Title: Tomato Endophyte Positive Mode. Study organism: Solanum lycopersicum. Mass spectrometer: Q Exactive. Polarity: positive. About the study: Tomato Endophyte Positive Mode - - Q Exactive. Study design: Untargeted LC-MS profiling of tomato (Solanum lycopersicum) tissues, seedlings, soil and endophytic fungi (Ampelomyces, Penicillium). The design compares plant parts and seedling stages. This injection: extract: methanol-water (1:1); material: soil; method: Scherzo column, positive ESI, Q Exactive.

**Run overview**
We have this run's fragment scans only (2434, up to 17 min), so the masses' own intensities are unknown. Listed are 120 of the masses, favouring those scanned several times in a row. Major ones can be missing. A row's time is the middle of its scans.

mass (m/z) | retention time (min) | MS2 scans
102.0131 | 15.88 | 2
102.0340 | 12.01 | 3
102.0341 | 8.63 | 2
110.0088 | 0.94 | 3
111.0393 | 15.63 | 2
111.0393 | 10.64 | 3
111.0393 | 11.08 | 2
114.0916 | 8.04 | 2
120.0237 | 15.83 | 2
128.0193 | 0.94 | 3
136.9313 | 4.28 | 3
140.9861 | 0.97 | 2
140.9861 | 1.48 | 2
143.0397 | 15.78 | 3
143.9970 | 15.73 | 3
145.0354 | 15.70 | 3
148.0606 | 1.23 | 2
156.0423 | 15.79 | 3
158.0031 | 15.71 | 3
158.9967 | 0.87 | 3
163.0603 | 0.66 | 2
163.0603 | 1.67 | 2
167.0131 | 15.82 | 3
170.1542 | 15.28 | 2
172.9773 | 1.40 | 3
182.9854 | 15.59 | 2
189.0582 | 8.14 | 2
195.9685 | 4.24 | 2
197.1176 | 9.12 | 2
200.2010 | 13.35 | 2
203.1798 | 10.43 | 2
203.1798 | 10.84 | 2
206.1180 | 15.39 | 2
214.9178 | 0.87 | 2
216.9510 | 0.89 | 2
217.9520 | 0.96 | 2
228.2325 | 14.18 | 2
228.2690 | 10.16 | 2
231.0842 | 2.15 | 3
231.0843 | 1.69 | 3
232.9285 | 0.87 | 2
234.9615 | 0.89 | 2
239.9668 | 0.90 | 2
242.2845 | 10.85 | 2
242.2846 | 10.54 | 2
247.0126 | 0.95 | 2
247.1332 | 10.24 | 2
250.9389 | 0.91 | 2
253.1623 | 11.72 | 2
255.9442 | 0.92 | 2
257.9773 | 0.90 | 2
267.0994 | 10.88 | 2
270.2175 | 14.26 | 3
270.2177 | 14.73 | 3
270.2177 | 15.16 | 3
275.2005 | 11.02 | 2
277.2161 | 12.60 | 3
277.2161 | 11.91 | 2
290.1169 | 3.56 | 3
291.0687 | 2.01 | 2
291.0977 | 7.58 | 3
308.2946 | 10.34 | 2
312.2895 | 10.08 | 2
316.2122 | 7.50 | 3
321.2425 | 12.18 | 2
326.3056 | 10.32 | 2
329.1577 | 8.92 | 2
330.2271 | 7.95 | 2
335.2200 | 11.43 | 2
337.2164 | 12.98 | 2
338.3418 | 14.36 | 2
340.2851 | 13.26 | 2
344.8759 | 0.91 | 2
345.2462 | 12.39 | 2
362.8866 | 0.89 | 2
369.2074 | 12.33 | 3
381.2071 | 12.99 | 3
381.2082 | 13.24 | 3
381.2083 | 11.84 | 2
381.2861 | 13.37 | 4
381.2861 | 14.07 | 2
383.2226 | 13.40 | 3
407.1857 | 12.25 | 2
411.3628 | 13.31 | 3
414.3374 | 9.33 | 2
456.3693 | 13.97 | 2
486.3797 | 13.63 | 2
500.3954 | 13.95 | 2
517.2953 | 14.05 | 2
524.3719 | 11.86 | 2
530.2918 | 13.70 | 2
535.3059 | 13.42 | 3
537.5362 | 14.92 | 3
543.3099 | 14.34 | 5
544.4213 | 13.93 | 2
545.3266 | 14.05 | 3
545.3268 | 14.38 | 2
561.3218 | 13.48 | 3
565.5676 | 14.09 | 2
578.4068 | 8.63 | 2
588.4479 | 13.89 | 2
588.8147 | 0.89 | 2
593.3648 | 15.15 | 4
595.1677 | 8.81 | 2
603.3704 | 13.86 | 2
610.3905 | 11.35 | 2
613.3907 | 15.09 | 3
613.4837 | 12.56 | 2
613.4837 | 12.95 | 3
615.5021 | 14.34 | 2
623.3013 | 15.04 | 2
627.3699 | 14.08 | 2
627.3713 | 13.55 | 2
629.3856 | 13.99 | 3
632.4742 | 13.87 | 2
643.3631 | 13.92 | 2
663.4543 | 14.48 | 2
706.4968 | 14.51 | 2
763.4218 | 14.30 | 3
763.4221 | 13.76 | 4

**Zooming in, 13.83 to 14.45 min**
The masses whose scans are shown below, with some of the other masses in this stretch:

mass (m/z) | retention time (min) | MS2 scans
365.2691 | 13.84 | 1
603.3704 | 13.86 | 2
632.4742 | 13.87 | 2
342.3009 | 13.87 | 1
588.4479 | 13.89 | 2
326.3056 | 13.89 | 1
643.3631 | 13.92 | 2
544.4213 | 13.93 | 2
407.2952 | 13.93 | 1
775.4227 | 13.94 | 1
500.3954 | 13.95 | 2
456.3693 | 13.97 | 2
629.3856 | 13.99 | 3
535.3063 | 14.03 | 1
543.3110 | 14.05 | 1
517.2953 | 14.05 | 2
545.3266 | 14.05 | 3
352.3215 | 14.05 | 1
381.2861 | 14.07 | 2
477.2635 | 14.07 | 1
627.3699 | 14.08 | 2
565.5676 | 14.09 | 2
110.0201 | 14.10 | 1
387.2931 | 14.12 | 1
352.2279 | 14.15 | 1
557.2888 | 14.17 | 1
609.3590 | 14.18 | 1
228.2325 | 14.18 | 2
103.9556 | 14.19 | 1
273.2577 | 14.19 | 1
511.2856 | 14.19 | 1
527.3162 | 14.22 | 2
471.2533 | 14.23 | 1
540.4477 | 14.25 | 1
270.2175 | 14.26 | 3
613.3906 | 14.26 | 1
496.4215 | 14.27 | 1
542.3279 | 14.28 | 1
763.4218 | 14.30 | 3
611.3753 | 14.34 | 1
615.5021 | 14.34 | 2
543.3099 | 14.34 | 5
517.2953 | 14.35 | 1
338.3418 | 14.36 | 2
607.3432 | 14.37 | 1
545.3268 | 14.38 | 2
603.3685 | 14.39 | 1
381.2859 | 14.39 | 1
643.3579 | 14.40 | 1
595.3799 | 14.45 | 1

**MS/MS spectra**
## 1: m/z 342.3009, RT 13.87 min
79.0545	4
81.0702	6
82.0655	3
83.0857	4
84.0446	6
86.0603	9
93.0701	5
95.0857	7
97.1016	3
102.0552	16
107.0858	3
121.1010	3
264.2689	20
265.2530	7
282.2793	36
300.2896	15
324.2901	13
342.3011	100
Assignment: Composition C20H40NO3+; not identified further.
Peak formulas, by exact mass: 342.3011: precursor; 324.2901: C20H38NO2+ loss of H2O; 300.2896: C18H38NO2+ loss of C2H2O; 282.2793: C18H36NO+ loss of C2H4O2; 265.2530: C18H33O+ loss of C2H7NO2; 264.2689: C18H34N+ loss of C2H6O3; 121.1010: C9H13+; 107.0858: C8H11+; 102.0552: C4H8NO2+; 97.1016: C7H13+; 95.0857: C7H11+; 93.0701: C7H9+; 86.0603: C4H8NO+; 84.0446: C4H6NO+; 83.0857: C6H11+; 82.0655: C5H8N+; 81.0702: C6H9+; 79.0545: C6H7+

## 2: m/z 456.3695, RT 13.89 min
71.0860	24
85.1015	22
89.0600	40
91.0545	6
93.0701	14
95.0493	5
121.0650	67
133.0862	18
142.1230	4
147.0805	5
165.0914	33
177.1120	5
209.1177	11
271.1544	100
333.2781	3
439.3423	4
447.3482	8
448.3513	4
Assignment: C26H50NO5+; most likely C26H46O5 as [M+NH4]+. No structure assigned.
Peak formulas, by exact mass: 271.1544: C14H23O5+ loss of C12H27N; 209.1177: C12H17O3+; 165.0914: C10H13O2+; 147.0805: C10H11O+; 121.0650: C8H9O+; 95.0493: C6H7O+; 93.0701: C7H9+; 91.0545: C7H7+; 85.1015: C6H13+; 71.0860: C5H11+

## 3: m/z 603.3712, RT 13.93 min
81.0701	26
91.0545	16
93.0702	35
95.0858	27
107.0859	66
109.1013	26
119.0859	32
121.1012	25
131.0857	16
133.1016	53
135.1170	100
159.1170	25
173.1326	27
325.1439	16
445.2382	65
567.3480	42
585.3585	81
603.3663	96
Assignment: Tentative composition C38H51O6+.
Peak formulas, by exact mass: 603.3663: precursor; 585.3585: C38H49O5+ loss of H2O; 567.3480: C38H47O4+ loss of 2 H2O; 445.2382: C29H33O4+ loss of C9H18O2; 325.1439: C20H21O4+; 173.1326: C13H17+; 159.1170: C12H15+; 135.1170: C10H15+; 133.1016: C10H13+; 131.0857: C10H11+; 121.1012: C9H13+; 119.0859: C9H11+; 109.1013: C8H13+; 107.0859: C8H11+; 95.0858: C7H11+; 93.0702: C7H9+; 91.0545: C7H7+; 81.0701: C6H9+

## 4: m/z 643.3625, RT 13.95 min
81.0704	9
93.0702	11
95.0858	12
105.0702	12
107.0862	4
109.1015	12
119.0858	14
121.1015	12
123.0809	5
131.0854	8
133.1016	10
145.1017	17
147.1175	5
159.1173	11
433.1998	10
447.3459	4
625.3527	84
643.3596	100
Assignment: Losses from the precursor: H2O to 625.3527. Candidate ion formulas, none certain: C40H51O7+ 0.84. The first would be C40H50O7 as [M+H]+. Assuming C40H51O7+: peaks explained: 625.3527 C40H49O6+, 433.1998 C27H29O5+, 159.1173 C12H15+, 147.1175 C11H15+, 145.1017 C11H13+, 133.1016 C10H13+, 131.0854 C10H11+, 123.0809 C8H11O+, 121.1015 C9H13+, 119.0858 C9H11+, 109.1015 C8H13+, 107.0862 C8H11+, 105.0702 C8H9+, 95.0858 C7H11+, 93.0702 C7H9+, 81.0704 C6H9+. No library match. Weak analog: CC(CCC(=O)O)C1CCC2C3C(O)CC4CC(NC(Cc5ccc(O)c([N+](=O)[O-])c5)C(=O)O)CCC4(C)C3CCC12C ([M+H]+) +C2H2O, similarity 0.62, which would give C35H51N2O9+.

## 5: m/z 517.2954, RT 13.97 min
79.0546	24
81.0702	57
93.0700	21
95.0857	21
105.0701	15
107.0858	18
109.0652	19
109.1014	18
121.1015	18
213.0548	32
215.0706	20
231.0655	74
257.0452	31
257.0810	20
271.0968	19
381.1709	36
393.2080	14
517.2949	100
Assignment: Tentative composition C33H41O5+.
Peak formulas, by exact mass: 517.2949: precursor; 393.2080: C25H29O4+ loss of C8H12O; 381.1709: C23H25O5+ loss of C10H16; 271.0968: C16H15O4+; 257.0810: C15H13O4+; 257.0452: C14H9O5+; 231.0655: C13H11O4+; 215.0706: C13H11O3+; 213.0548: C13H9O3+; 121.1015: C9H13+; 109.1014: C8H13+; 109.0652: C7H9O+; 107.0858: C8H11+; 105.0701: C8H9+; 95.0857: C7H11+; 93.0700: C7H9+; 81.0702: C6H9+; 79.0546: C6H7+

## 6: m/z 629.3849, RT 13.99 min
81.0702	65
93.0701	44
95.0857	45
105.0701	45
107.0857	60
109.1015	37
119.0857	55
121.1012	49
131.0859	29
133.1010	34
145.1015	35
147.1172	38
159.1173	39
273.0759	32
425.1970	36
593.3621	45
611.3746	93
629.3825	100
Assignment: Tentative composition C40H53O6+. Another ion of the same compound would help confirm this.
Peak formulas, by exact mass: 629.3825: precursor; 611.3746: C40H51O5+ loss of H2O; 593.3621: C40H49O4+ loss of 2 H2O; 425.1970: C25H29O6+; 273.0759: C15H13O5+; 159.1173: C12H15+; 147.1172: C11H15+; 145.1015: C11H13+; 133.1010: C10H13+; 131.0859: C10H11+; 121.1012: C9H13+; 119.0857: C9H11+; 109.1015: C8H13+; 107.0857: C8H11+; 105.0701: C8H9+; 95.0857: C7H11+; 93.0701: C7H9+; 81.0702: C6H9+

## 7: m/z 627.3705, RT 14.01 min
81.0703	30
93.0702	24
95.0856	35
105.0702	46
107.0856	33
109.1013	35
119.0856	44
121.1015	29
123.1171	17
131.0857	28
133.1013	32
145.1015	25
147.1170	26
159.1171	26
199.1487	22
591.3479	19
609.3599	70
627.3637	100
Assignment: Losses from the precursor: H2O to 609.3599, 2 H2O to 591.3479. Small ions: 159.1171 C12H15+, 147.1170 C11H15+, 145.1015 C11H13+, 133.1013 C10H13+, 131.0857 C10H11+, 123.1171 C9H15+, 121.1015 C9H13+, 119.0856 C9H11+, 109.1013 C8H13+, 107.0856 C8H11+, 105.0702 C8H9+, 95.0856 C7H11+, 93.0702 C7H9+, 81.0703 C6H9+. Candidate ion formulas, none certain: C28H55N2O13+ 0.48; C40H51O6+ 0.48. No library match.

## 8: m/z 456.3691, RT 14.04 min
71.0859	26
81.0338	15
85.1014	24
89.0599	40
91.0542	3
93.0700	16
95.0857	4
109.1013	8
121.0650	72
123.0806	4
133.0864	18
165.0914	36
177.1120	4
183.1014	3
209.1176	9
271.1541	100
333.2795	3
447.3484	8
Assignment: C26H50NO5+; most likely C26H46O5 as [M+NH4]+. No structure assigned. This scan alone may not settle the call.
Peak formulas, by exact mass: 271.1541: C14H23O5+ loss of C12H27N; 209.1176: C12H17O3+; 165.0914: C10H13O2+; 121.0650: C8H9O+; 109.1013: C8H13+; 93.0700: C7H9+; 85.1014: C6H13+; 81.0338: C5H5O+; 71.0859: C5H11+

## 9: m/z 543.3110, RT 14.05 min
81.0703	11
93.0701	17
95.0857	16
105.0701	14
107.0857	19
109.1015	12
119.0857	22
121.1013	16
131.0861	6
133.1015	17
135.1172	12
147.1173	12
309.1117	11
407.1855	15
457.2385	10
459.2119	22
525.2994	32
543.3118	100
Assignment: Tentative composition C35H43O5+.
Peak formulas, by exact mass: 543.3118: precursor; 525.2994: C35H41O4+ loss of H2O; 457.2385: C30H33O4+ loss of C5H10O; 407.1855: C25H27O5+ loss of C10H16; 309.1117: C19H17O4+; 147.1173: C11H15+; 135.1172: C10H15+; 133.1015: C10H13+; 131.0861: C10H11+; 121.1013: C9H13+; 119.0857: C9H11+; 109.1015: C8H13+; 107.0857: C8H11+; 105.0701: C8H9+; 95.0857: C7H11+; 93.0701: C7H9+; 81.0703: C6H9+

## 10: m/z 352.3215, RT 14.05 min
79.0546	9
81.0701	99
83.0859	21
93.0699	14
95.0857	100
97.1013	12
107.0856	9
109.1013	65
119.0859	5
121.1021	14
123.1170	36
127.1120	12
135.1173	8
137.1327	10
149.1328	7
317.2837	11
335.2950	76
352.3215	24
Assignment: A weak lead: FA 22:3, C22H38O2, [M+NH4]+.
Peak formulas, by exact mass: 352.3215: precursor; 335.2950: C22H39O2+ loss of NH3; 317.2837: C22H37O+ loss of H2O + NH3; 149.1328: C11H17+; 137.1327: C10H17+; 135.1173: C10H15+; 127.1120: C8H15O+; 123.1170: C9H15+; 121.1021: C9H13+; 119.0859: C9H11+; 109.1013: C8H13+; 107.0856: C8H11+; 97.1013: C7H13+; 95.0857: C7H11+; 93.0699: C7H9+; 83.0859: C6H11+; 81.0701: C6H9+; 79.0546: C6H7+

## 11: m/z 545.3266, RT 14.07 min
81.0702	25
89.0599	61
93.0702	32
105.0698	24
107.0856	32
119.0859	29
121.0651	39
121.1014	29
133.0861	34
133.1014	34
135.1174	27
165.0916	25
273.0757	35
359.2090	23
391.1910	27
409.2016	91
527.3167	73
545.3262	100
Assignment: Losses from the precursor: H2O to 527.3167. Small ions: 135.1174 C10H15+, 133.1014 C10H13+, 121.1014 C9H13+, 121.0651 C8H9O+, 119.0859 C9H11+, 107.0856 C8H11+, 105.0698 C8H9+, 93.0702 C7H9+, 89.0599 C4H9O2+, 81.0702 C6H9+. Possible markers: 89.0599 (polyethylene glycol unit). No confident formula. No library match.

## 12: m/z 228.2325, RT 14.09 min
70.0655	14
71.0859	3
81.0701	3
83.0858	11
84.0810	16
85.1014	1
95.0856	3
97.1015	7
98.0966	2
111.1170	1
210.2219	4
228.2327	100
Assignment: C14H30NO+; most likely C14H29NO as [M+H]+. No structure assigned.
Possible structures for C14H29NO [M+H]+ (probability): N-tetradecylidenehydroxylamine, CCCCCCCCCCCCCC=NO, p=0.15; none of these, p=0.85
Peak formulas, by exact mass: 228.2327: precursor; 210.2219: C14H28N+ loss of H2O; 111.1170: C8H15+ loss of C6H15NO; 98.0966: C6H12N+ loss of C8H18O; 97.1015: C7H13+ loss of C7H17NO; 95.0856: C7H11+; 85.1014: C6H13+ loss of C8H17NO; 84.0810: C5H10N+ loss of C9H20O; 83.0858: C6H11+ loss of C8H19NO; 81.0701: C6H9+; 71.0859: C5H11+ loss of C9H19NO; 70.0655: C4H8N+ loss of C10H22O

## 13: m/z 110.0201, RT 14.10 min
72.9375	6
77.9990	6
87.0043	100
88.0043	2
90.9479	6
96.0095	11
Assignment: Likely inorganic or metal-containing ion.

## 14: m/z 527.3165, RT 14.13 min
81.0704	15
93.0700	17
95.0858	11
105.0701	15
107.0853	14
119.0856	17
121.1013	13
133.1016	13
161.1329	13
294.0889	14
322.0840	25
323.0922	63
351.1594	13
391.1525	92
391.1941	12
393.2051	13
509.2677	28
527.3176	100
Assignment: Small ions: 161.1329 C12H17+, 133.1016 C10H13+, 121.1013 C9H13+, 119.0856 C9H11+, 107.0853 C8H11+, 105.0701 C8H9+, 95.0858 C7H11+, 93.0700 C7H9+, 81.0704 C6H9+. No confident formula. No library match.

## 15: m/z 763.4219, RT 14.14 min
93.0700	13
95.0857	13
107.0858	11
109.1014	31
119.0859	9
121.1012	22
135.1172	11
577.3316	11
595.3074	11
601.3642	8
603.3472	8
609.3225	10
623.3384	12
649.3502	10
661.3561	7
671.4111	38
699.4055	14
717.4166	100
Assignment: Losses from the precursor: CH2O2 to 717.4166, CH2O2 + H2O to 699.4055. Small ions: 135.1172 C10H15+, 121.1012 C9H13+, 119.0859 C9H11+, 109.1014 C8H13+, 107.0858 C8H11+, 95.0857 C7H11+, 93.0700 C7H9+. No confident formula. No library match.

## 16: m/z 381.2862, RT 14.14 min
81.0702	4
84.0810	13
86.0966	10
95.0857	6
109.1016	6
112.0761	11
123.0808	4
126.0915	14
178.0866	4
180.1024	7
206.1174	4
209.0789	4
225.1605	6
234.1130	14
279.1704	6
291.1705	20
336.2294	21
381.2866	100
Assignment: Losses from the precursor: C2H7N to 336.2294. Small ions: 123.0808 C8H11O+, 112.0761 C6H10NO+, 109.1016 C8H13+, 95.0857 C7H11+, 86.0966 C5H12N+, 84.0810 C5H10N+, 81.0702 C6H9+. Possible markers: 86.0966 (leucine or isoleucine immonium), 84.0810 (lysine or pipecolate immonium). Candidate ion formulas, none certain: C20H37N4O3+ 0.15. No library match.

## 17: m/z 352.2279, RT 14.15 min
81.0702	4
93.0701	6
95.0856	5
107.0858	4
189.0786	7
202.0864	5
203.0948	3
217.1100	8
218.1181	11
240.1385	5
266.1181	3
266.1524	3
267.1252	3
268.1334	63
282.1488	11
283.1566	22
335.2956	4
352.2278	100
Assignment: C23H30NO2+; most likely C23H29NO2 as [M+H]+. No structure assigned.
Peak formulas, by exact mass: 352.2278: precursor; 283.1566: C18H21NO2+•; 282.1488: C18H20NO2+ loss of C5H10; 268.1334: C17H18NO2+ loss of C6H12; 266.1181: C17H16NO2+ loss of C6H14; 240.1385: C16H18NO+ loss of C7H12O; 218.1181: C13H16NO2+ loss of C10H14; 217.1100: C13H15NO2+•; 202.0864: C12H12NO2+ loss of C11H18; 189.0786: C11H11NO2+•; 107.0858: C8H11+; 95.0856: C7H11+; 93.0701: C7H9+; 81.0702: C6H9+

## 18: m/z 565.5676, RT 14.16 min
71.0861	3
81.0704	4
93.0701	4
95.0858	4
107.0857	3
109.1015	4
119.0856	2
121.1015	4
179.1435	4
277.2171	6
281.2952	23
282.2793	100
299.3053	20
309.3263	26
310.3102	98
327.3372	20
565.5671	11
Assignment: Likely N-[2-(hexadecanoylamino)ethyl]octadecanamide, CCCCCCCCCCCCCCCCCC(=O)NCCNC(=O)CCCCCCCCCCCCCCC or a close isomer (C36H72N2O2, [M+H]+). Class: Fatty Acyls.
Peak formulas, by exact mass: 565.5671: precursor; 327.3372: C20H43N2O+; 310.3102: C20H40NO+; 309.3263: C20H41N2+; 299.3053: C18H39N2O+; 282.2793: C18H36NO+; 281.2952: C18H37N2+; 277.2171: C18H29O2+; 179.1435: C12H19O+; 109.1015: C8H13+; 95.0858: C7H11+

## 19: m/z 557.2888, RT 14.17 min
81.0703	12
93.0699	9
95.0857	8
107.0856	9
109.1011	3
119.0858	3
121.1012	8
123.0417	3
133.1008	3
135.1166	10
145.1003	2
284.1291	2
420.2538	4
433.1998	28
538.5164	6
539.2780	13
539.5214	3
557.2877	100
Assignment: Losses from the precursor: H2O to 539.2780. Small ions: 135.1166 C10H15+, 133.1008 C10H13+, 121.1012 C9H13+, 119.0858 C9H11+, 109.1011 C8H13+, 107.0856 C8H11+, 95.0857 C7H11+, 93.0699 C7H9+, 81.0703 C6H9+. Candidate ion formulas, none certain: C27H45N2O8S+ 0.39; C30H41N2O8+ 0.23. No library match.

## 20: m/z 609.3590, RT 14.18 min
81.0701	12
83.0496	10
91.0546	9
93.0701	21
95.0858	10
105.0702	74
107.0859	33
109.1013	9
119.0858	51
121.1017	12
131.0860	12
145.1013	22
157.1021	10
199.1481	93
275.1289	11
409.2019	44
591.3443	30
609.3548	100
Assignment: Candidate ion formulas, none certain: C40H49O5+ 0.51. The first would be C40H48O5 as [M+H]+. Assuming C40H49O5+: fragment formulas: 409.2019 C25H29O5+, 275.1289 C16H19O4+, 199.1481 C15H19+, 157.1021 C12H13+, 145.1013 C11H13+, 131.0860 C10H11+, 121.1017 C9H13+, 119.0858 C9H11+, 109.1013 C8H13+, 107.0859 C8H11+, 105.0702 C8H9+, 95.0858 C7H11+, 93.0701 C7H9+, 91.0546 C7H7+, 83.0496 C5H7O+, 81.0701 C6H9+. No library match.

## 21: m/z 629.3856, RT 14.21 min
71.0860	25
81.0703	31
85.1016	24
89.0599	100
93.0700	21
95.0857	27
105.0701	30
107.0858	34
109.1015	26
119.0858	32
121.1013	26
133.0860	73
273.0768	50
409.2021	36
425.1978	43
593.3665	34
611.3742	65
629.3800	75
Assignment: Losses from the precursor: H2O to 611.3742, 2 H2O to 593.3665. Small ions: 121.1013 C9H13+, 119.0858 C9H11+, 109.1015 C8H13+, 107.0858 C8H11+, 105.0701 C8H9+, 95.0857 C7H11+, 93.0700 C7H9+, 89.0599 C4H9O2+, 85.1016 C6H13+, 81.0703 C6H9+, 71.0860 C5H11+. Possible markers: 89.0599 (polyethylene glycol unit). No confident formula. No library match.

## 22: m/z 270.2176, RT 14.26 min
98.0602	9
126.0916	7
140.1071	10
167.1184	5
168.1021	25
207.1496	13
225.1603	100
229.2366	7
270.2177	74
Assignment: C14H28N3O2+; most likely C14H27N3O2 as [M+H]+. No structure assigned.
Peak formulas, by exact mass: 270.2177: precursor; 225.1603: C12H21N2O2+ loss of C2H7N; 207.1496: C12H19N2O+; 168.1021: C9H14NO2+ loss of C5H14N2; 167.1184: C9H15N2O+ loss of C5H13NO; 140.1071: C8H14NO+ loss of C6H14N2O; 126.0916: C7H12NO+ loss of C7H16N2O; 98.0602: C5H8NO+ loss of C9H20N2O

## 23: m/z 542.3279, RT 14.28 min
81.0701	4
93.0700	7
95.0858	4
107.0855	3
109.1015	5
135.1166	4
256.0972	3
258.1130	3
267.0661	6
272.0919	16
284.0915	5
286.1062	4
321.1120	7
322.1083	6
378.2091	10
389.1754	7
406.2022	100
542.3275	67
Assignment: Small ions: 109.1015 C8H13+, 93.0700 C7H9+. No confident formula. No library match.

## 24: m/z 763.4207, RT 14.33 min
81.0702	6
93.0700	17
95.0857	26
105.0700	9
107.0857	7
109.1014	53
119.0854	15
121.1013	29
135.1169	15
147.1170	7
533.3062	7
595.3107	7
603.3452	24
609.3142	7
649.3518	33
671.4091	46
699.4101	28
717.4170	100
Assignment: Losses from the precursor: CH2O2 to 717.4170. Small ions: 147.1170 C11H15+, 135.1169 C10H15+, 121.1013 C9H13+, 119.0854 C9H11+, 109.1014 C8H13+, 107.0857 C8H11+, 105.0700 C8H9+, 95.0857 C7H11+, 93.0700 C7H9+, 81.0702 C6H9+. No confident formula. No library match.

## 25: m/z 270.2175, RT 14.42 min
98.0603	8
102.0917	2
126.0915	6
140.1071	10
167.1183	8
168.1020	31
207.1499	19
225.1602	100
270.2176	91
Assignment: C14H28N3O2+; most likely C14H27N3O2 as [M+H]+. No structure assigned.
Peak formulas, by exact mass: 270.2176: precursor; 225.1602: C12H21N2O2+ loss of C2H7N; 207.1499: C12H19N2O+; 168.1020: C9H14NO2+ loss of C5H14N2; 167.1183: C9H15N2O+ loss of C5H13NO; 140.1071: C8H14NO+ loss of C6H14N2O; 126.0915: C7H12NO+ loss of C7H16N2O; 98.0603: C5H8NO+ loss of C9H20N2O

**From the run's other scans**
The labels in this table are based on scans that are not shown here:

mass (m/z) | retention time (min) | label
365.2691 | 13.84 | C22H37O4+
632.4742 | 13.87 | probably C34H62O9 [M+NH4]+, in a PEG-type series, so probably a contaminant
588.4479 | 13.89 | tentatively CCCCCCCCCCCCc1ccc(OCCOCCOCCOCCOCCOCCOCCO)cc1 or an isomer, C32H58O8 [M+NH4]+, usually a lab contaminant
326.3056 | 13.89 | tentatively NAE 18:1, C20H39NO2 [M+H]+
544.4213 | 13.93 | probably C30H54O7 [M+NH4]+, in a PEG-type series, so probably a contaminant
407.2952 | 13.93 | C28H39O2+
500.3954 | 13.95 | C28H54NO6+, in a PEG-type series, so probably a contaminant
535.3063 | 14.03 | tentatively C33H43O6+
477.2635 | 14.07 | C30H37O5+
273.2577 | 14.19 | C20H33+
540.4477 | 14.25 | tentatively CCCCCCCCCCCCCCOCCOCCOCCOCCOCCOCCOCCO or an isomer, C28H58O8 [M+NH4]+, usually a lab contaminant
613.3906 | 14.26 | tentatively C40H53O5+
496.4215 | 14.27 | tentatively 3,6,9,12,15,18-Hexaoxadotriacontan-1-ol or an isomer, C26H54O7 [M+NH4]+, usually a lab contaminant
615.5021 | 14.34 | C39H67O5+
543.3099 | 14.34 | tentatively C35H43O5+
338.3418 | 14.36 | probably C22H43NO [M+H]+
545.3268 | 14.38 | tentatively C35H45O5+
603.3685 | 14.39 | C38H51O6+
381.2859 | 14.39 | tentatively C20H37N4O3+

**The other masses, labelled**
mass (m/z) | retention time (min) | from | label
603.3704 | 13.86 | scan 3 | tentatively C38H51O6+
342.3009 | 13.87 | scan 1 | C20H40NO3+
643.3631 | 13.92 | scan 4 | no label
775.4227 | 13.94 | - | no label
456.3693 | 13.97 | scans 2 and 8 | probably C26H46O5 [M+NH4]+, in a PEG-type series, so probably a contaminant
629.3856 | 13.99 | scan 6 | tentatively C40H53O6+
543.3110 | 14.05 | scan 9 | tentatively C35H43O5+
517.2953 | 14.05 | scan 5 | tentatively C33H41O5+
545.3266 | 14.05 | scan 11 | no label
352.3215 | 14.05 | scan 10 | tentatively FA 22:3, C22H38O2 [M+NH4]+
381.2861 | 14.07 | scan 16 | no label
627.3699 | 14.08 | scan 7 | no label
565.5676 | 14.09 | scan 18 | likely N-[2-(hexadecanoylamino)ethyl]octadecanamide or an isomer, C36H72N2O2 [M+H]+, usually a lab contaminant
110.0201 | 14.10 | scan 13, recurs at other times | probably an inorganic or metal-containing ion (perhaps background, or a peak's tail)
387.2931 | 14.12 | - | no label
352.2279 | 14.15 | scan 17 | probably C23H29NO2 [M+H]+
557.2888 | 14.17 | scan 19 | no label
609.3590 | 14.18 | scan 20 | no label
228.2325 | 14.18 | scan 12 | probably C14H29NO [M+H]+
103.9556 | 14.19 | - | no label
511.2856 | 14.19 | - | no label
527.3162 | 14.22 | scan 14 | no label
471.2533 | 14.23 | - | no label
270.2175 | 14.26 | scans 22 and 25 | probably C14H27N3O2 [M+H]+
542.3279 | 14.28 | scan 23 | no label
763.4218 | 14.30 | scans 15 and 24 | no label
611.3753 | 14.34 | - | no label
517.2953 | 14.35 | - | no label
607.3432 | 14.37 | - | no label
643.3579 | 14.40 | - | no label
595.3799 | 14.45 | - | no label